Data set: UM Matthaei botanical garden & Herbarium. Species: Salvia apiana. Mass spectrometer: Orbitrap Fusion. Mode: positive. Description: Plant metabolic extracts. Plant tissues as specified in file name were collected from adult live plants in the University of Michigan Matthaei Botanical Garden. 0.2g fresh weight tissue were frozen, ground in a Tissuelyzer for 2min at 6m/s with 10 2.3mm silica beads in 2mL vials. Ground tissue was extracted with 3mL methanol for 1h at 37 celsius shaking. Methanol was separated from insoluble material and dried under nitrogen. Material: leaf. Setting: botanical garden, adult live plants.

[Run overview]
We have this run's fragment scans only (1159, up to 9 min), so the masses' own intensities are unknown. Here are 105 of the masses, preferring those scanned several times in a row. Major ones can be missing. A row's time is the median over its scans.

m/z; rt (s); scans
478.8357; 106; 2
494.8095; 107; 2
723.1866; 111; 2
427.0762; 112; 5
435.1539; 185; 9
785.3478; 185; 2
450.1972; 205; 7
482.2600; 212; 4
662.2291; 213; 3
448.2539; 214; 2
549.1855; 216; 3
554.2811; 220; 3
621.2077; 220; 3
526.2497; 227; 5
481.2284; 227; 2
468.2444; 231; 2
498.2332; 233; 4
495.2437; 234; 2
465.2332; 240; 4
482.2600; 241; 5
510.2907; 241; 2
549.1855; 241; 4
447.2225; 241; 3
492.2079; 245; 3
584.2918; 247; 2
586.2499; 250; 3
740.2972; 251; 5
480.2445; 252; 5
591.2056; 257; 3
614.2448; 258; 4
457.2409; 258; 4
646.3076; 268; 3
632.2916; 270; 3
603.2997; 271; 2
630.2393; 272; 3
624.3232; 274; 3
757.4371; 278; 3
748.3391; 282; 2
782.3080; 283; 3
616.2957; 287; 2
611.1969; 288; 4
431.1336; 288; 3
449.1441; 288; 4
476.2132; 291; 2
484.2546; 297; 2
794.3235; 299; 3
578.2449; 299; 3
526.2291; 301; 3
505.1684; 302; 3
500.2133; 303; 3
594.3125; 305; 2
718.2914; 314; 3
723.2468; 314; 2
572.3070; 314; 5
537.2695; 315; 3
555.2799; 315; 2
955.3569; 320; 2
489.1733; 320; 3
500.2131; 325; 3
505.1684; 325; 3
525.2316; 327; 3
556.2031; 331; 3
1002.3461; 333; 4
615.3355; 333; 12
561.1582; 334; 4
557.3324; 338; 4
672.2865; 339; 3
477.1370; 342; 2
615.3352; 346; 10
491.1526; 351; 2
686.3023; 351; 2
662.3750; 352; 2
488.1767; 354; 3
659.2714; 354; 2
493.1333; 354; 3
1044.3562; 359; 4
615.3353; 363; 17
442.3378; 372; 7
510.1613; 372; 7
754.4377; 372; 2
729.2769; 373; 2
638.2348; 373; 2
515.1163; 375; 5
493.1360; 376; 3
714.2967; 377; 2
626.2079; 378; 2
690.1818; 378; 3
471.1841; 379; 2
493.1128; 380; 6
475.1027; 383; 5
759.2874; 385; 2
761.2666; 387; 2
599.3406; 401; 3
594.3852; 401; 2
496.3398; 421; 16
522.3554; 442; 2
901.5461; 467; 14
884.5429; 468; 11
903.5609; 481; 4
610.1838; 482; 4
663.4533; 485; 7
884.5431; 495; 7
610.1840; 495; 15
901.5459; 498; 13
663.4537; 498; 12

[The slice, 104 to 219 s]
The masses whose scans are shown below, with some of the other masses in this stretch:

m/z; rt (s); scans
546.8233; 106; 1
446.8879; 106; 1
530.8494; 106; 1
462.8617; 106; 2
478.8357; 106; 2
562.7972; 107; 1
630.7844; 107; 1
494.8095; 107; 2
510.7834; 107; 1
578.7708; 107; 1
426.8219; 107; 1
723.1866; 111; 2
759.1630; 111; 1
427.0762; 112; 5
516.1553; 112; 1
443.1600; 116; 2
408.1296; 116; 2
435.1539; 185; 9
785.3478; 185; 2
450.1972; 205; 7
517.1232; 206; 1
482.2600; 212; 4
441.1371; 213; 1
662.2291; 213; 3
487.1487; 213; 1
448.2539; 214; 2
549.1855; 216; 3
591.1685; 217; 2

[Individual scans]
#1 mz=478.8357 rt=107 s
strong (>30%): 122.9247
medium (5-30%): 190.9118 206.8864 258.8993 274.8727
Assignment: Reads as inorganic or metal-containing ion.

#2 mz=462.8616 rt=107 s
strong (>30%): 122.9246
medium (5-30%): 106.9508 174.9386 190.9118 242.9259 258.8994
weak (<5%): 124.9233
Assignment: Reads as inorganic or metal-containing ion.

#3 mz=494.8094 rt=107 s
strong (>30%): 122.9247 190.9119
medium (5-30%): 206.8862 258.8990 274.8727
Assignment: Reads as inorganic or metal-containing ion.

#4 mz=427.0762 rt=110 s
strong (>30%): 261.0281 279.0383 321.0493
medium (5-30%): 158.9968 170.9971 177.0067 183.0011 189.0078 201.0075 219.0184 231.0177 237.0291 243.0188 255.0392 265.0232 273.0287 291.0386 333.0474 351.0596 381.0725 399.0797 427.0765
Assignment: Neutral losses: C6H10O5 to 265.0232. Ranked ion formulas (unconfirmed): C16H21NaO10P+, score 0.26; C11H25O13P2+, score 0.20.

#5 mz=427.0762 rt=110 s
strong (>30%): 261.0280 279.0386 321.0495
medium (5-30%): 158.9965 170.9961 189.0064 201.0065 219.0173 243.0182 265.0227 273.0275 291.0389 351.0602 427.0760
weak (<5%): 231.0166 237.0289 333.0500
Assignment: Neutral losses: C6H10O5 to 265.0227. Ranked ion formulas (unconfirmed): C12H19N4O11S+, score 0.08.

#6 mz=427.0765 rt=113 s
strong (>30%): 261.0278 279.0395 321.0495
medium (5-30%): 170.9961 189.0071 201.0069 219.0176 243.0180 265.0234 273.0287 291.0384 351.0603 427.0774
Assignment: Neutral losses: C6H10O5 to 265.0234.

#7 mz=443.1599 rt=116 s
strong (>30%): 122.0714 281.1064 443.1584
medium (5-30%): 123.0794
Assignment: Tentative composition C18H27N4O7S+.
Possible structures for C18H26N4O7S [M+H]+ (probability): Cc1ncc(Cn2c(C)c(CCOC3OC(CO)C(O)C(O)C3O)sc2=O)c(N)n1 (in silico) (17%); other (83%)
Peak formulas, by exact mass: 122.0714 C6H8N3+; 281.1064 C12H17N4O2S+; 443.1584 C18H27N4O7S+ (precursor)

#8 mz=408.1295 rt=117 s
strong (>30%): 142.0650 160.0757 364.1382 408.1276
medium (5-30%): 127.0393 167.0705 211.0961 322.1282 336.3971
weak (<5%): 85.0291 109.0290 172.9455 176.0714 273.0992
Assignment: Ion C19H22NO9+, likely [M+H]+ of C19H21NO9; structure open.
Possible structures for C19H21NO9 [M+H]+ (probability): O=C(O)CC(=O)OCC1OC(OCc2cnc3ccccc3c2)C(O)C(O)C1O (in silico) (6%); O=C(O)CC(=O)OCC1OC(OCc2ccc3cccnc3c2)C(O)C(O)C1O (in silico) (4%); other (90%)
Peak formulas, by exact mass: 85.0291 C4H5O2+; 109.0290 C6H5O2+; 127.0393 C6H7O3+; 142.0650 C10H8N+; 160.0757 C10H10NO+; 167.0705 C9H11O3+; 176.0714 C10H10NO2+; 211.0961 C11H15O4+; 322.1282 C16H20NO6+ loss of C3H2O3; 364.1382 C18H22NO7+ loss of CO2; 408.1276 C19H22NO9+ (precursor)

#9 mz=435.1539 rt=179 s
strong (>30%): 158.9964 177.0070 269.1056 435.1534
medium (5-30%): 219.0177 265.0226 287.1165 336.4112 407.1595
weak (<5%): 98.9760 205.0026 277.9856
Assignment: Neutral losses: CO to 407.1595. Ranked ion formulas (unconfirmed): C15H33O10P2+, score 0.18; C16H27N4O8S+, score 0.08.

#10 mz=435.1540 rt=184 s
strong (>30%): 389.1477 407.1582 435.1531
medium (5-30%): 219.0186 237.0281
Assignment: Reads as metal adduct ion.

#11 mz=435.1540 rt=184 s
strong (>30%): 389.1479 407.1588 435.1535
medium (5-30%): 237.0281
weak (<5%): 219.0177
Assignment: Reads as metal adduct ion.

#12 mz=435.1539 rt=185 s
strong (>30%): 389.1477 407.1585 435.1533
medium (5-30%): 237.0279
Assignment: Reads as metal adduct ion.

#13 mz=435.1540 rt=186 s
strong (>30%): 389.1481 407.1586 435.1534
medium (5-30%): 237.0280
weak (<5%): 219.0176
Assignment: Reads as metal adduct ion.

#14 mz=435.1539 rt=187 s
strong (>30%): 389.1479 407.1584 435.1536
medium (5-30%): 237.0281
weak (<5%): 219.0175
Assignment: Reads as metal adduct ion.

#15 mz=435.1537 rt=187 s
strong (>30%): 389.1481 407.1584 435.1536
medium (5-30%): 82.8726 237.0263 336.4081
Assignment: Reads as metal adduct ion.

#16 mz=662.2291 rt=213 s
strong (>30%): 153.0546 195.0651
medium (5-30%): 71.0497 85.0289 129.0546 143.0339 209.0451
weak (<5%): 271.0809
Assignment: Ion C28H40NO17+, likely [M+NH4]+ of C28H36O17; structure open.
Peak formulas, by exact mass: 71.0497 C4H7O+; 85.0289 C4H5O2+; 129.0546 C6H9O3+; 143.0339 C6H7O4+; 153.0546 C8H9O3+; 195.0651 C10H11O4+; 209.0451 C10H9O5+; 271.0809 C12H15O7+

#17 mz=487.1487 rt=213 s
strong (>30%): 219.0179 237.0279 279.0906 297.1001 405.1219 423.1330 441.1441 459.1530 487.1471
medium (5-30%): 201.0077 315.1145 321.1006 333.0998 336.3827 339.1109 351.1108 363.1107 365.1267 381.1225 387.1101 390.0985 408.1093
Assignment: Neutral losses: CO to 459.1530, CH2O2 to 441.1441, CH2O2 + H2O to 423.1330. Ranked ion formulas (unconfirmed): C27H23N2O7+, score 0.31.

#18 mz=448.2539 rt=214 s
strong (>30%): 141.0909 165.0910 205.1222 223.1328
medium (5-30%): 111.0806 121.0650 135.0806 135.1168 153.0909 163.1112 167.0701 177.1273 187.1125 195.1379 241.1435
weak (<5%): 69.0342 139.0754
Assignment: Ion C21H38NO9+, likely [M+NH4]+ of C21H34O9; structure open. This scan alone may not settle the call.
Peak formulas, by exact mass: 69.0342 C4H5O+; 111.0806 C7H11O+; 121.0650 C8H9O+; 135.0806 C9H11O+; 135.1168 C10H15+; 139.0754 C8H11O2+; 141.0909 C8H13O2+; 153.0909 C9H13O2+; 163.1112 C11H15O+; 165.0910 C10H13O2+; 167.0701 C9H11O3+; 177.1273 C12H17O+; 187.1125 C13H15O+; 195.1379 C12H19O2+; 205.1222 C13H17O2+; 223.1328 C13H19O3+; 241.1435 C13H21O4+

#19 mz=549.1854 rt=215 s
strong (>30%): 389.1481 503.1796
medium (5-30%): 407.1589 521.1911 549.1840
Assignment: Neutral losses: CO to 521.1911, CH2O2 to 503.1796. Ranked ion formulas (unconfirmed): C29H29N2O9+, score 0.37; C25H35NaO10P+, score 0.24.

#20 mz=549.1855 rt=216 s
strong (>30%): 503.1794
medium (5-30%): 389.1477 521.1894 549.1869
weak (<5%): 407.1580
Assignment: Neutral losses: CH2O2 to 503.1794. Ranked ion formulas (unconfirmed): C29H29N2O9+, score 0.29.

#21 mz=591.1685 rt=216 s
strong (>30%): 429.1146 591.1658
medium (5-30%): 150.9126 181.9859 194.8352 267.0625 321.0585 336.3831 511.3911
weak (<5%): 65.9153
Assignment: Tentatively O=C(OCc1ccccc1)c1c(OC2OC(CO)C(O)C(O)C2O)cccc1OC1OC(CO)C(O)C(O)C1O or a related isomer (C26H32O14, [M+Na]+). Likely class: Organooxygen compounds.
Possible structures for C26H32O14 [M+Na]+ (probability): O=C(OCc1ccccc1)c1c(OC2OC(CO)C(O)C(O)C2O)cccc1OC1OC(CO)C(O)C(O)C1O (11%); O=C(OCc1ccccc1)c1cccc(OC2OC(CO)C(O)C(O)C2O)c1OC1OC(CO)C(O)C(O)C1O (11%); other (78%)
Peak formulas, by exact mass: 267.0625 C14H12NaO4+; 321.0585 C13H14NaO8+; 429.1146 C20H22NaO9+; 591.1658 C26H32NaO14+ (precursor)

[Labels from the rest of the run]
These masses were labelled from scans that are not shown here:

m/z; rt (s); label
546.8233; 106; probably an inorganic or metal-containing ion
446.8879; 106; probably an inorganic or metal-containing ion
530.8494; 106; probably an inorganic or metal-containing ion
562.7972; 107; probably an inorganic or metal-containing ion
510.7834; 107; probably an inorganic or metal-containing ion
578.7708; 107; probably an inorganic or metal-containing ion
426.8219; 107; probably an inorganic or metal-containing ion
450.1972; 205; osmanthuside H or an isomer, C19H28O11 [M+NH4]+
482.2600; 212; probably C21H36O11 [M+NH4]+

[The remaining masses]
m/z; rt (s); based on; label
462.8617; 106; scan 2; probably an inorganic or metal-containing ion
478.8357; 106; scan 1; probably an inorganic or metal-containing ion
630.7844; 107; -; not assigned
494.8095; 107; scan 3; probably an inorganic or metal-containing ion
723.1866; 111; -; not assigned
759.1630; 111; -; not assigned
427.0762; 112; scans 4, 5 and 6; not assigned
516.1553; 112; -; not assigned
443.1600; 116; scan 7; tentatively C18H27N4O7S+
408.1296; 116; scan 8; probably C19H21NO9 [M+H]+
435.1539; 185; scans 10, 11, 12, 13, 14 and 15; probably a metal adduct ion
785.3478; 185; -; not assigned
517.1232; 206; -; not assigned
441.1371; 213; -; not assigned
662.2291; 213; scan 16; probably C28H36O17 [M+NH4]+
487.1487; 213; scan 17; not assigned
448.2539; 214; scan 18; probably C21H34O9 [M+NH4]+
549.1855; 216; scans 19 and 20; not assigned
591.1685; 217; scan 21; tentatively O=C(OCc1ccccc1)c1c(OC2OC(CO)C(O)C(O)C2O)cccc1OC1OC(CO)C(O)C(O)C1O or an isomer, C26H32O14 [M+Na]+